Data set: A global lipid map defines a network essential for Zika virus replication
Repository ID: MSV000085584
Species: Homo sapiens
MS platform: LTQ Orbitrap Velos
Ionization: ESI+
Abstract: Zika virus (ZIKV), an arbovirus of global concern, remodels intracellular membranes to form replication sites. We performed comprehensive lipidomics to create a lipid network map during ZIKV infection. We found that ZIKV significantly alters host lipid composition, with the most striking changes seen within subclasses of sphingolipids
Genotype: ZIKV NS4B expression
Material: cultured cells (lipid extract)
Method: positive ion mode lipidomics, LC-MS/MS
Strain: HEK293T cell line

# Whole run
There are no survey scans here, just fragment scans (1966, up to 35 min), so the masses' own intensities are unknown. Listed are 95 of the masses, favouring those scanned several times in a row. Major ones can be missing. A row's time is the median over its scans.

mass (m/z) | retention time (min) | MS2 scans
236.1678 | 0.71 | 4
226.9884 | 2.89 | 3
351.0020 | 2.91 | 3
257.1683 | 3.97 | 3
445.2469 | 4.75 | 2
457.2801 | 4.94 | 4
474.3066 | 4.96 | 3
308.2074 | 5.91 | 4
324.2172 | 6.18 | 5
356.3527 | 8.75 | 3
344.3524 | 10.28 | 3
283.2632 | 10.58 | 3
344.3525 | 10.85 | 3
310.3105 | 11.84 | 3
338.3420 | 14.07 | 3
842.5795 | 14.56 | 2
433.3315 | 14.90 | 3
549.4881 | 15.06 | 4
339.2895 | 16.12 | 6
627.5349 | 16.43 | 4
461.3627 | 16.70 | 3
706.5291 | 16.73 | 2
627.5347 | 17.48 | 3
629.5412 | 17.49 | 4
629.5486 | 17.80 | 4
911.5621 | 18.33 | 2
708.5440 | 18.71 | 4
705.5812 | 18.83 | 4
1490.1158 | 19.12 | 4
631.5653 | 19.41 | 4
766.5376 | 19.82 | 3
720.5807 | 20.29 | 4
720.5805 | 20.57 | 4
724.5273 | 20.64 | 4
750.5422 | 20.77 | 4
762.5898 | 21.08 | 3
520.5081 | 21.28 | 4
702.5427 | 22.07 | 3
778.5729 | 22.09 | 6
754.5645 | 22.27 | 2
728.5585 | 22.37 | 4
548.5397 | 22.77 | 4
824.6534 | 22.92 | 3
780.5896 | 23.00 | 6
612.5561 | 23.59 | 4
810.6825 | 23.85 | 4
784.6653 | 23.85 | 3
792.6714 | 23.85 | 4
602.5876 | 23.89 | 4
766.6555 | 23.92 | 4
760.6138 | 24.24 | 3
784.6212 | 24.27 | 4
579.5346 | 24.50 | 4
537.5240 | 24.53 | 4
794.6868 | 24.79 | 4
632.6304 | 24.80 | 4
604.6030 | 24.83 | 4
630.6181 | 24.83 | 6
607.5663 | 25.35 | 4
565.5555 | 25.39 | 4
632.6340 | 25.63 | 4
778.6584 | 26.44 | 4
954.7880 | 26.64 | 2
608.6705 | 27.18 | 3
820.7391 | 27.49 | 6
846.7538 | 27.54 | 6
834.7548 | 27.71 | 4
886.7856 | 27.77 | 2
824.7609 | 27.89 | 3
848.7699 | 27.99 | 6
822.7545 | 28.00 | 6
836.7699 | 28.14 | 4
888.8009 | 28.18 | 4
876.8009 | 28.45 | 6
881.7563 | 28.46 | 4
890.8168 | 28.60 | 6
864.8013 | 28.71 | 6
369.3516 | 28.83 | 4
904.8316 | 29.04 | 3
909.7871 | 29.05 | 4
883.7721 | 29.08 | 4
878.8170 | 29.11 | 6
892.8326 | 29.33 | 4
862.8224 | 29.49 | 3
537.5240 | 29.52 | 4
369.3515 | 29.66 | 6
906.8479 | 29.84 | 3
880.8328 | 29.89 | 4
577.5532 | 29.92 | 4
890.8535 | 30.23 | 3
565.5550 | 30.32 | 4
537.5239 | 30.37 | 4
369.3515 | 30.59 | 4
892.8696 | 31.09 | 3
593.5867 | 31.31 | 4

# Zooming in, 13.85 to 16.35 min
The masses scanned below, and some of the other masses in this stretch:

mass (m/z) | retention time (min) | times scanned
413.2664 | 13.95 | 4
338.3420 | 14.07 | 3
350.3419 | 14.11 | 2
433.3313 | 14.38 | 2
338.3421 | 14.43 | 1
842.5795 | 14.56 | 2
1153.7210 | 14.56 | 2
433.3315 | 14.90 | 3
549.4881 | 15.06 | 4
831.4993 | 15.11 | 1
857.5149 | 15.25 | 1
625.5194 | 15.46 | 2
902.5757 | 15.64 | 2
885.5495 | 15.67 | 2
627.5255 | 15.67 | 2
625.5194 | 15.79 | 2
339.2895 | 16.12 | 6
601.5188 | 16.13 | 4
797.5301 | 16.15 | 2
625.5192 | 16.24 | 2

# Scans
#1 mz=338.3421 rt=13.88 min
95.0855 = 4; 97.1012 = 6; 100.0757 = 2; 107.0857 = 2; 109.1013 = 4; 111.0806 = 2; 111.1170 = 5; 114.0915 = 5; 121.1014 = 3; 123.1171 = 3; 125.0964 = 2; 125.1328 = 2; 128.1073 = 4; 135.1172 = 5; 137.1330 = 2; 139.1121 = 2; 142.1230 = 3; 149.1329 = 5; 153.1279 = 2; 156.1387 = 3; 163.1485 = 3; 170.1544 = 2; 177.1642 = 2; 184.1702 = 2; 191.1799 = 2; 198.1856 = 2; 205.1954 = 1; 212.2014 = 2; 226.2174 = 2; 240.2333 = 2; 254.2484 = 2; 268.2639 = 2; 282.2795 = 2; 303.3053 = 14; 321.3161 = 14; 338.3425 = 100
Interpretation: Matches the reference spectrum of FA 22:1 amide: C22H43NO, ion [M+H]+. Compound class: fatty acid amide.
Annotated peaks:
- 97.1012: C7H13+
- 109.1013: C8H13+
- 111.1170: C8H15+
- 114.0915: C6H12NO+
- 121.1014: C9H13+
- 123.1171: C9H15+
- 125.1328: C9H17+
- 128.1073: C7H14NO+
- 135.1172: C10H15+
- 137.1330: C10H17+
- 139.1121: C9H15O+
- 142.1230: C8H16NO+
- 149.1329: C11H17+
- 153.1279: C10H17O+
- 156.1387: C9H18NO+
- 163.1485: C12H19+
- 170.1544: C10H20NO+
- 177.1642: C13H21+
- 184.1702: C11H22NO+
- 198.1856: C12H24NO+
- 212.2014: C13H26NO+
- 226.2174: C14H28NO+
- 240.2333: C15H30NO+ (C7H14 lost)
- 254.2484: C16H32NO+ (C6H12 lost)
- 268.2639: C17H34NO+ (C5H10 lost)
- 282.2795: C18H36NO+ (C4H8 lost)
- 303.3053: C22H39+ (H2O + NH3 lost)
- 321.3161: C22H41O+ (NH3 lost)
- 338.3425: C22H44NO+ (precursor)

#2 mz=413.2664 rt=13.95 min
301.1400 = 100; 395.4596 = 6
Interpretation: Likely formula C24H38O4 ([M+Na]+, ion C24H38NaO4+).

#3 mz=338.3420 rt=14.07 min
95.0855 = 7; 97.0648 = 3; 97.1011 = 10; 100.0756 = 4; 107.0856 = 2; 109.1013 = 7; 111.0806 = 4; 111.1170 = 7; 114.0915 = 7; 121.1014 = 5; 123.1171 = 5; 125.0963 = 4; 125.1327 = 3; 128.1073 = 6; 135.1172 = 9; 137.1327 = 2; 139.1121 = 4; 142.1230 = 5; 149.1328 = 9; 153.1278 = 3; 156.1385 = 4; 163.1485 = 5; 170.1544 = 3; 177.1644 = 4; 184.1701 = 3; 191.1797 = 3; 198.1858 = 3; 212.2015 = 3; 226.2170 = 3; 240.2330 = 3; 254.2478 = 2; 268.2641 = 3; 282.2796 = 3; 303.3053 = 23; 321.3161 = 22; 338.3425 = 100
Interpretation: FA 22:1 amide, C22H43NO, [M+H]+ (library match). Compound class: fatty acid amide.
Annotated peaks:
- 97.1011: C7H13+
- 109.1013: C8H13+
- 111.1170: C8H15+
- 114.0915: C6H12NO+
- 121.1014: C9H13+
- 123.1171: C9H15+
- 125.1327: C9H17+
- 128.1073: C7H14NO+
- 135.1172: C10H15+
- 137.1327: C10H17+
- 139.1121: C9H15O+
- 142.1230: C8H16NO+
- 149.1328: C11H17+
- 153.1278: C10H17O+
- 156.1385: C9H18NO+
- 163.1485: C12H19+
- 170.1544: C10H20NO+
- 177.1644: C13H21+
- 184.1701: C11H22NO+
- 198.1858: C12H24NO+
- 212.2015: C13H26NO+
- 226.2170: C14H28NO+
- 240.2330: C15H30NO+ (C7H14 lost)
- 254.2478: C16H32NO+ (C6H12 lost)
- 268.2641: C17H34NO+ (C5H10 lost)
- 282.2796: C18H36NO+ (C4H8 lost)
- 303.3053: C22H39+ (H2O + NH3 lost)
- 321.3161: C22H41O+ (NH3 lost)
- 338.3425: C22H44NO+ (precursor)

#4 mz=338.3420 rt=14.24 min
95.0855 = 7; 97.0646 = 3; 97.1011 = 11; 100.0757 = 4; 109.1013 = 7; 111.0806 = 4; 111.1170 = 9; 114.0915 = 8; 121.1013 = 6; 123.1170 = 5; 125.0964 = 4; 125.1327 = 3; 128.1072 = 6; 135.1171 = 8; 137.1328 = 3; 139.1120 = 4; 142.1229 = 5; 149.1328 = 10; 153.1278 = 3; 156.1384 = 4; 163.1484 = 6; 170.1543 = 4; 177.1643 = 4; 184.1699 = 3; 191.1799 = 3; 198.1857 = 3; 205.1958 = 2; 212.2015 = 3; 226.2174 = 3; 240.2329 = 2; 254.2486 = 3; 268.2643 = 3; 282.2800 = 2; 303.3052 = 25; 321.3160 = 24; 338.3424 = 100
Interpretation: [M+H]+ of FA 22:1 amide, C22H43NO; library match, given at the level the spectrum supports. Compound class: fatty acid amide.
Annotated peaks:
- 97.1011: C7H13+
- 109.1013: C8H13+
- 111.1170: C8H15+
- 114.0915: C6H12NO+
- 121.1013: C9H13+
- 123.1170: C9H15+
- 125.1327: C9H17+
- 128.1072: C7H14NO+
- 135.1171: C10H15+
- 137.1328: C10H17+
- 139.1120: C9H15O+
- 142.1229: C8H16NO+
- 149.1328: C11H17+
- 153.1278: C10H17O+
- 156.1384: C9H18NO+
- 163.1484: C12H19+
- 170.1543: C10H20NO+
- 177.1643: C13H21+
- 184.1699: C11H22NO+
- 198.1857: C12H24NO+
- 212.2015: C13H26NO+
- 226.2174: C14H28NO+
- 240.2329: C15H30NO+ (C7H14 lost)
- 254.2486: C16H32NO+ (C6H12 lost)
- 268.2643: C17H34NO+ (C5H10 lost)
- 282.2800: C18H36NO+ (C4H8 lost)
- 303.3052: C22H39+ (H2O + NH3 lost)
- 321.3160: C22H41O+ (NH3 lost)
- 338.3424: C22H44NO+ (precursor)

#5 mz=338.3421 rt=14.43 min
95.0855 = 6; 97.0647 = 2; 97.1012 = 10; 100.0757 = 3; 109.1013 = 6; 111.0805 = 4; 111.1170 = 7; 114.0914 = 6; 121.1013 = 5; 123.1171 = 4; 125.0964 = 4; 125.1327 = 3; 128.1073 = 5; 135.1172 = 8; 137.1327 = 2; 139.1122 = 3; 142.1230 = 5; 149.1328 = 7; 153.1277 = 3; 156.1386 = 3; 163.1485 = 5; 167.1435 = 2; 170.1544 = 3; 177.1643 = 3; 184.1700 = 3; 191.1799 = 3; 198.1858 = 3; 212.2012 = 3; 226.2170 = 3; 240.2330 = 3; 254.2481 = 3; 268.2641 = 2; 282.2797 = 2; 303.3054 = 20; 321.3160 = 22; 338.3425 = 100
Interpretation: FA 22:1 amide, C22H43NO, [M+H]+ (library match). Double-bond position and branching are not determined. Class: fatty acid amide.
Annotated peaks:
- 97.1012: C7H13+
- 109.1013: C8H13+
- 111.1170: C8H15+
- 114.0914: C6H12NO+
- 121.1013: C9H13+
- 123.1171: C9H15+
- 125.1327: C9H17+
- 128.1073: C7H14NO+
- 135.1172: C10H15+
- 137.1327: C10H17+
- 139.1122: C9H15O+
- 142.1230: C8H16NO+
- 149.1328: C11H17+
- 153.1277: C10H17O+
- 156.1386: C9H18NO+
- 163.1485: C12H19+
- 167.1435: C11H19O+
- 170.1544: C10H20NO+
- 177.1643: C13H21+
- 184.1700: C11H22NO+
- 198.1858: C12H24NO+
- 212.2012: C13H26NO+
- 226.2170: C14H28NO+
- 240.2330: C15H30NO+ (C7H14 lost)
- 254.2481: C16H32NO+ (C6H12 lost)
- 268.2641: C17H34NO+ (C5H10 lost)
- 282.2797: C18H36NO+ (C4H8 lost)
- 303.3054: C22H39+ (H2O + NH3 lost)
- 321.3160: C22H41O+ (NH3 lost)
- 338.3425: C22H44NO+ (precursor)

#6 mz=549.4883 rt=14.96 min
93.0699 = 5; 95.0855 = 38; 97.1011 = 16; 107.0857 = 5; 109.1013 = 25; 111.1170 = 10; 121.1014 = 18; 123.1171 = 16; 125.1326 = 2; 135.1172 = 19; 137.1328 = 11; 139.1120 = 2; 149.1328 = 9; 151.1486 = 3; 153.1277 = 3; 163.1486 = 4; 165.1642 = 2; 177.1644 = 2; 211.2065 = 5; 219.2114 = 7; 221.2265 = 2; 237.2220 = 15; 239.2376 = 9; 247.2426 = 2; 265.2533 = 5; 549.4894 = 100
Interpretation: Composition C35H65O4+; not identified further. Class: Glycerolipids.
Annotated peaks:
- 93.0699: C7H9+
- 95.0855: C7H11+
- 97.1011: C7H13+
- 107.0857: C8H11+
- 109.1013: C8H13+
- 111.1170: C8H15+
- 121.1014: C9H13+
- 123.1171: C9H15+
- 125.1326: C9H17+
- 135.1172: C10H15+
- 137.1328: C10H17+
- 139.1120: C9H15O+
- 149.1328: C11H17+
- 151.1486: C11H19+
- 153.1277: C10H17O+
- 163.1486: C12H19+
- 165.1642: C12H21+
- 177.1644: C13H21+
- 211.2065: C14H27O+
- 219.2114: C16H27+
- 221.2265: C16H29+
- 237.2220: C16H29O+
- 239.2376: C16H31O+
- 247.2426: C18H31+
- 265.2533: C18H33O+
- 549.4894: C35H65O4+ (precursor)

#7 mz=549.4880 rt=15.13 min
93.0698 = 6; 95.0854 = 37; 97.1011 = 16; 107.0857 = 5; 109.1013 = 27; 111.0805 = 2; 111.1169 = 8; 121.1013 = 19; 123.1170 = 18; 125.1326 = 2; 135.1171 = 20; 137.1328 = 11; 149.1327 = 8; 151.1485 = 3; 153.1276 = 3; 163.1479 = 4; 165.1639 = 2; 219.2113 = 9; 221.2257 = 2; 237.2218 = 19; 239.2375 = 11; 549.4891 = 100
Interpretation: Likely formula C35H66O5 ([M+H-H2O]+, ion C35H65O4+). Class: Glycerolipids.
Annotated peaks:
- 93.0698: C7H9+
- 95.0854: C7H11+
- 97.1011: C7H13+
- 107.0857: C8H11+
- 109.1013: C8H13+
- 111.0805: C7H11O+
- 111.1169: C8H15+
- 121.1013: C9H13+
- 123.1170: C9H15+
- 125.1326: C9H17+
- 135.1171: C10H15+
- 137.1328: C10H17+
- 149.1327: C11H17+
- 151.1485: C11H19+
- 153.1276: C10H17O+
- 163.1479: C12H19+
- 165.1639: C12H21+
- 219.2113: C16H27+
- 221.2257: C16H29+
- 237.2218: C16H29O+
- 239.2375: C16H31O+
- 549.4891: C35H65O4+ (precursor)

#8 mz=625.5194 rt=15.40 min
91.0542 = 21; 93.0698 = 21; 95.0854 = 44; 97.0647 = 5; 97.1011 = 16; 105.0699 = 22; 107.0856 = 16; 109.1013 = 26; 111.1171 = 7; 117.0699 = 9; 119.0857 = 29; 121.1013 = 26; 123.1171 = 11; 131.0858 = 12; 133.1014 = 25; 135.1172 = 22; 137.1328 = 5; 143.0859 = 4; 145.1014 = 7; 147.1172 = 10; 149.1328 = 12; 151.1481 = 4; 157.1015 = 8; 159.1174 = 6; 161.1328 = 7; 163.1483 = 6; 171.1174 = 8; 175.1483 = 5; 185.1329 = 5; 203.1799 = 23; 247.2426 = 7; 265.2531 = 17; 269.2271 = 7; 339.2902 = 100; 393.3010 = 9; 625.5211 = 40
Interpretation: Likely formula C41H70O5 ([M+H-H2O]+, ion C41H69O4+). Class: Glycerolipids.
Annotated peaks:
- 91.0542: C7H7+
- 93.0698: C7H9+
- 95.0854: C7H11+
- 97.0647: C6H9O+
- 97.1011: C7H13+
- 105.0699: C8H9+
- 107.0856: C8H11+
- 109.1013: C8H13+
- 111.1171: C8H15+
- 117.0699: C9H9+
- 119.0857: C9H11+
- 121.1013: C9H13+
- 123.1171: C9H15+
- 131.0858: C10H11+
- 133.1014: C10H13+
- 135.1172: C10H15+
- 137.1328: C10H17+
- 143.0859: C11H11+
- 145.1014: C11H13+
- 147.1172: C11H15+
- 149.1328: C11H17+
- 151.1481: C11H19+
- 157.1015: C12H13+
- 159.1174: C12H15+
- 161.1328: C12H17+
- 163.1483: C12H19+
- 171.1174: C13H15+
- 175.1483: C13H19+
- 185.1329: C14H17+
- 203.1799: C15H23+
- 247.2426: C18H31+
- 265.2531: C18H33O+
- 269.2271: C20H29+
- 339.2902: C21H39O3+
- 393.3010: C24H41O4+
- 625.5211: C41H69O4+ (precursor)

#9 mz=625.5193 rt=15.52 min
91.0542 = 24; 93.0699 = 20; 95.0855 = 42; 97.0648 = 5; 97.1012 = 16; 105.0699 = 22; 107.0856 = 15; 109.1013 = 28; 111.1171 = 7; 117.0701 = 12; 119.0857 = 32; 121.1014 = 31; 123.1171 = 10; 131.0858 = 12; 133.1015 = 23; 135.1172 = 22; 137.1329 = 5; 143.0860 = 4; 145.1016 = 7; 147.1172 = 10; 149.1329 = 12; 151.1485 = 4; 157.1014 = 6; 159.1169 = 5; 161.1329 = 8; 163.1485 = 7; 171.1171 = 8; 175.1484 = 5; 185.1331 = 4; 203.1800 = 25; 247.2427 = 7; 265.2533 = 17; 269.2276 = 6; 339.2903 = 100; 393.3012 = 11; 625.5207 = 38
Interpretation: Composition C41H69O4+; not identified further. Class: Glycerolipids.
Annotated peaks:
- 91.0542: C7H7+
- 93.0699: C7H9+
- 95.0855: C7H11+
- 97.0648: C6H9O+
- 97.1012: C7H13+
- 105.0699: C8H9+
- 107.0856: C8H11+
- 109.1013: C8H13+
- 111.1171: C8H15+
- 117.0701: C9H9+
- 119.0857: C9H11+
- 121.1014: C9H13+
- 123.1171: C9H15+
- 131.0858: C10H11+
- 133.1015: C10H13+
- 135.1172: C10H15+
- 137.1329: C10H17+
- 143.0860: C11H11+
- 145.1016: C11H13+
- 147.1172: C11H15+
- 149.1329: C11H17+
- 151.1485: C11H19+
- 157.1014: C12H13+
- 159.1169: C12H15+
- 161.1329: C12H17+
- 163.1485: C12H19+
- 171.1171: C13H15+
- 175.1484: C13H19+
- 185.1331: C14H17+
- 203.1800: C15H23+
- 247.2427: C18H31+
- 265.2533: C18H33O+
- 269.2276: C20H29+
- 339.2903: C21H39O3+
- 393.3012: C24H41O4+
- 625.5207: C41H69O4+ (precursor)

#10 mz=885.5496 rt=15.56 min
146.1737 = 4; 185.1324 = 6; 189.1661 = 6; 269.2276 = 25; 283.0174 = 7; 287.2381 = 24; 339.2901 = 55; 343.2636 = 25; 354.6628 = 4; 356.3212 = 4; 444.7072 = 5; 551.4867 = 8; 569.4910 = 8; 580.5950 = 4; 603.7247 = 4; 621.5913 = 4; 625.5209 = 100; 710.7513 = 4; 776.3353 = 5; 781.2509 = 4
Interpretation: Likely formula C47H81O13P ([M+H]+, ion C47H82O13P+).
Annotated peaks:
- 185.1324: C14H17+
- 269.2276: C20H29+
- 287.2381: C20H31O+
- 339.2901: C21H39O3+
- 343.2636: C23H35O2+
- 625.5209: C41H69O4+

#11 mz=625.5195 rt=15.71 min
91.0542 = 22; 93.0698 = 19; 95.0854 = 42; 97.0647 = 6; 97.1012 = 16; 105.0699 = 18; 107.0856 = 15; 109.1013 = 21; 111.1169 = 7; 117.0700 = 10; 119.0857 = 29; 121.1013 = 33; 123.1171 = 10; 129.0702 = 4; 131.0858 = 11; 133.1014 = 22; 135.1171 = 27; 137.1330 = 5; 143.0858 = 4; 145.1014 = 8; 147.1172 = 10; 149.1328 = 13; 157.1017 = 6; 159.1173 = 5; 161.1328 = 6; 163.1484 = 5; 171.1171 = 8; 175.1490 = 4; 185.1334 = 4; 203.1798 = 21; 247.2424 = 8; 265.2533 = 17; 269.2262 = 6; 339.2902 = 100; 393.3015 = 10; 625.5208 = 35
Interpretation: Likely formula C41H70O5 ([M+H-H2O]+, ion C41H69O4+).
Annotated peaks:
- 91.0542: C7H7+
- 93.0698: C7H9+
- 95.0854: C7H11+
- 97.0647: C6H9O+
- 97.1012: C7H13+
- 105.0699: C8H9+
- 107.0856: C8H11+
- 109.1013: C8H13+
- 111.1169: C8H15+
- 117.0700: C9H9+
- 119.0857: C9H11+
- 121.1013: C9H13+
- 123.1171: C9H15+
- 129.0702: C10H9+
- 131.0858: C10H11+
- 133.1014: C10H13+
- 135.1171: C10H15+
- 137.1330: C10H17+
- 143.0858: C11H11+
- 145.1014: C11H13+
- 147.1172: C11H15+
- 149.1328: C11H17+
- 157.1017: C12H13+
- 159.1173: C12H15+
- 161.1328: C12H17+
- 163.1484: C12H19+
- 171.1171: C13H15+
- 175.1490: C13H19+
- 185.1334: C14H17+
- 203.1798: C15H23+
- 247.2424: C18H31+
- 265.2533: C18H33O+
- 269.2262: C20H29+
- 339.2902: C21H39O3+
- 393.3015: C24H41O4+
- 625.5208: C41H69O4+ (precursor)

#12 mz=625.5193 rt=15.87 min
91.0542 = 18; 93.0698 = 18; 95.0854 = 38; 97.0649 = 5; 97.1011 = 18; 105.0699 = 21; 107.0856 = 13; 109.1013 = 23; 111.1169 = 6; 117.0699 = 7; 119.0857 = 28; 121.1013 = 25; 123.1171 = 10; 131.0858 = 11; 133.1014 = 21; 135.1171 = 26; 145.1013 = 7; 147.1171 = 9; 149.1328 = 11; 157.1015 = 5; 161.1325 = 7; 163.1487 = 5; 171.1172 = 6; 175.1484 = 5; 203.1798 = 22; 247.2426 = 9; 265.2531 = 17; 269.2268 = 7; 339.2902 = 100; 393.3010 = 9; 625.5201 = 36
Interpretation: Likely formula C41H70O5 ([M+H-H2O]+, ion C41H69O4+). Class: Glycerolipids.
Annotated peaks:
- 91.0542: C7H7+
- 93.0698: C7H9+
- 95.0854: C7H11+
- 97.0649: C6H9O+
- 97.1011: C7H13+
- 105.0699: C8H9+
- 107.0856: C8H11+
- 109.1013: C8H13+
- 111.1169: C8H15+
- 117.0699: C9H9+
- 119.0857: C9H11+
- 121.1013: C9H13+
- 123.1171: C9H15+
- 131.0858: C10H11+
- 133.1014: C10H13+
- 135.1171: C10H15+
- 145.1013: C11H13+
- 147.1171: C11H15+
- 149.1328: C11H17+
- 157.1015: C12H13+
- 161.1325: C12H17+
- 163.1487: C12H19+
- 171.1172: C13H15+
- 175.1484: C13H19+
- 203.1798: C15H23+
- 247.2426: C18H31+
- 265.2531: C18H33O+
- 269.2268: C20H29+
- 339.2902: C21H39O3+
- 393.3010: C24H41O4+
- 625.5201: C41H69O4+ (precursor)

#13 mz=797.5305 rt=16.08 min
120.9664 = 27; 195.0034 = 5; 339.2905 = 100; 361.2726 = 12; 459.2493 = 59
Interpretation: Tentative composition C42H79NaO10P+.
Annotated peaks:
- 195.0034: C3H9NaO6P+
- 339.2905: C21H39O3+
- 361.2726: C21H38NaO3+
- 459.2493: C21H41NaO7P+

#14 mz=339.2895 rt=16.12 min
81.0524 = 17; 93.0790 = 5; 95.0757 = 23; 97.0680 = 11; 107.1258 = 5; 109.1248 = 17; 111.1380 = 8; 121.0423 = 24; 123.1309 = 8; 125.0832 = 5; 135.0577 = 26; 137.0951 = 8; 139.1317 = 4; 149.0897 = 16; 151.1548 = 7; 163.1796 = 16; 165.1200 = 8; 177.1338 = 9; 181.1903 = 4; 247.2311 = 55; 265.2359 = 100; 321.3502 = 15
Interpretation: Composition C21H39O3+; not identified further. This scan alone may not settle the call. Some main peaks are unassigned, so the spectrum may be mixed.

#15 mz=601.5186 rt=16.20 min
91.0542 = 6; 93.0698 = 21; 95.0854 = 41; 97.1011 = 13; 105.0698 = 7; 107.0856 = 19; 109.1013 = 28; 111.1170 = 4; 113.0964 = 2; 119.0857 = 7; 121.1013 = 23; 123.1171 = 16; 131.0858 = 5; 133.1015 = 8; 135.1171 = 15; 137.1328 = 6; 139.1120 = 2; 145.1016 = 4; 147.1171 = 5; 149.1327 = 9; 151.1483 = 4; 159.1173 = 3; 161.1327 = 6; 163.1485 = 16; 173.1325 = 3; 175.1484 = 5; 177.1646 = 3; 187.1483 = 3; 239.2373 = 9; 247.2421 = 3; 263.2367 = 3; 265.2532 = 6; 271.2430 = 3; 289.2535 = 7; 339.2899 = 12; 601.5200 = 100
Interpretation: Likely formula C39H70O5 ([M+H-H2O]+, ion C39H69O4+). Class: Glycerolipids.
Annotated peaks:
- 91.0542: C7H7+
- 93.0698: C7H9+
- 95.0854: C7H11+
- 97.1011: C7H13+
- 105.0698: C8H9+
- 107.0856: C8H11+
- 109.1013: C8H13+
- 111.1170: C8H15+
- 113.0964: C7H13O+
- 119.0857: C9H11+
- 121.1013: C9H13+
- 123.1171: C9H15+
- 131.0858: C10H11+
- 133.1015: C10H13+
- 135.1171: C10H15+
- 137.1328: C10H17+
- 139.1120: C9H15O+
- 145.1016: C11H13+
- 147.1171: C11H15+
- 149.1327: C11H17+
- 151.1483: C11H19+
- 159.1173: C12H15+
- 161.1327: C12H17+
- 163.1485: C12H19+
- 173.1325: C13H17+
- 175.1484: C13H19+
- 177.1646: C13H21+
- 187.1483: C14H19+
- 239.2373: C16H31O+
- 247.2421: C18H31+
- 263.2367: C18H31O+
- 265.2532: C18H33O+
- 271.2430: C20H31+
- 289.2535: C20H33O+
- 339.2899: C21H39O3+
- 601.5200: C39H69O4+ (precursor)

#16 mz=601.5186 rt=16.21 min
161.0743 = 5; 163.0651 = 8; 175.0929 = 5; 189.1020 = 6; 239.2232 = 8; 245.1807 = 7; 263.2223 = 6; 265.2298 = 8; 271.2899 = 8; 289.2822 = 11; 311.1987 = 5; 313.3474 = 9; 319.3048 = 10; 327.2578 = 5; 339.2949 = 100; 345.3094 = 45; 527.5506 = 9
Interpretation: Tentative composition C39H69O4+. Some main peaks are unassigned, so the spectrum may be mixed.

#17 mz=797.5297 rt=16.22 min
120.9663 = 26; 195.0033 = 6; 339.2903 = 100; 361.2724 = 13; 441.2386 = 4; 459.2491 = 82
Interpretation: Tentative composition C42H79NaO10P+.
Annotated peaks:
- 195.0033: C3H9NaO6P+
- 339.2903: C21H39O3+
- 361.2724: C21H38NaO3+
- 441.2386: C21H39NaO6P+
- 459.2491: C21H41NaO7P+

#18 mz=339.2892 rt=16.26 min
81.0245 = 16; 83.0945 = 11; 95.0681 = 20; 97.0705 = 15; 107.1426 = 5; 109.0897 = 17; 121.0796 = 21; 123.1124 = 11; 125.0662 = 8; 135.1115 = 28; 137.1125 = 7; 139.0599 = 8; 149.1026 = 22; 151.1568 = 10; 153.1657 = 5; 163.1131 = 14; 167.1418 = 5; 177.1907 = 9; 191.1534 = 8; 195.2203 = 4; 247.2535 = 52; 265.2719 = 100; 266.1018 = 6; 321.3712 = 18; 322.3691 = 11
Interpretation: Composition C21H39O3+; not identified further. This scan alone may not settle the call. Some main peaks are unassigned, so the spectrum may be mixed.

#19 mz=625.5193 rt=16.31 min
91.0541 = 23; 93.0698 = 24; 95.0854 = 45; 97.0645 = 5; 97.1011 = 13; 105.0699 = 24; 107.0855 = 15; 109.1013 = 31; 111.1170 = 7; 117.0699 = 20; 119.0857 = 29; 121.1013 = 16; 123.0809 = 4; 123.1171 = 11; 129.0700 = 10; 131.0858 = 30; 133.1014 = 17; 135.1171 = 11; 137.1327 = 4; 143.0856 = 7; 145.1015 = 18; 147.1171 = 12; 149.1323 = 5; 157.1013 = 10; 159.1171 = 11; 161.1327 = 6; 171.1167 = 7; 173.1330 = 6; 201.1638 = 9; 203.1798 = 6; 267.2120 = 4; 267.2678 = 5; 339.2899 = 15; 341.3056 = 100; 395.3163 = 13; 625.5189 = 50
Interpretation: Tentative composition C41H69O4+.
Annotated peaks:
- 91.0541: C7H7+
- 93.0698: C7H9+
- 95.0854: C7H11+
- 97.0645: C6H9O+
- 97.1011: C7H13+
- 105.0699: C8H9+
- 107.0855: C8H11+
- 109.1013: C8H13+
- 111.1170: C8H15+
- 117.0699: C9H9+
- 119.0857: C9H11+
- 121.1013: C9H13+
- 123.0809: C8H11O+
- 123.1171: C9H15+
- 129.0700: C10H9+
- 131.0858: C10H11+
- 133.1014: C10H13+
- 135.1171: C10H15+
- 137.1327: C10H17+
- 143.0856: C11H11+
- 145.1015: C11H13+
- 147.1171: C11H15+
- 149.1323: C11H17+
- 157.1013: C12H13+
- 159.1171: C12H15+
- 161.1327: C12H17+
- 171.1167: C13H15+
- 173.1330: C13H17+
- 201.1638: C15H21+
- 203.1798: C15H23+
- 267.2120: C20H27+
- 267.2678: C18H35O+
- 339.2899: C21H39O3+
- 341.3056: C21H41O3+
- 395.3163: C24H43O4+
- 625.5189: C41H69O4+ (precursor)

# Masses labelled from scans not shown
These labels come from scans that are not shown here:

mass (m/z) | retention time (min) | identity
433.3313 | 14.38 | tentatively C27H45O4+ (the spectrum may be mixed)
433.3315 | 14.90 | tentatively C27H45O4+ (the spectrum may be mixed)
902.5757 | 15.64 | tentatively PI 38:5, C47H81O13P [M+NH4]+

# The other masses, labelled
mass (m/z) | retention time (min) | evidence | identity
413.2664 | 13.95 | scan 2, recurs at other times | probably C24H38O4 [M+Na]+ (perhaps background, or a peak's tail)
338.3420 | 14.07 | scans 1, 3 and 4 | putatively FA 22:1 amide, C22H43NO [M+H]+, usually a lab contaminant
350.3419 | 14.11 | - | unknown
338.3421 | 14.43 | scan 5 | putatively FA 22:1 amide, C22H43NO [M+H]+, usually a lab contaminant
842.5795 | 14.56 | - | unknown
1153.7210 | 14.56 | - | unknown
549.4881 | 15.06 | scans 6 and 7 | probably C35H66O5 [M+H-H2O]+
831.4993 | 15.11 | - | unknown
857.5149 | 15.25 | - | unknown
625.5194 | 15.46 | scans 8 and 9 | probably C41H70O5 [M+H-H2O]+
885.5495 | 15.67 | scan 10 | probably C47H81O13P [M+H]+
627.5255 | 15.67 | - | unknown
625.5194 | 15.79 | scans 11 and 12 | probably C41H70O5 [M+H-H2O]+
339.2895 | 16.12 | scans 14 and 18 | probably C21H39O3+ (the spectrum may be mixed)
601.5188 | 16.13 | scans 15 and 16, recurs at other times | probably C39H70O5 [M+H-H2O]+ (perhaps background, or a peak's tail)
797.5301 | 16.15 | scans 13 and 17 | tentatively C42H79NaO10P+
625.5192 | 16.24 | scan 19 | tentatively C41H69O4+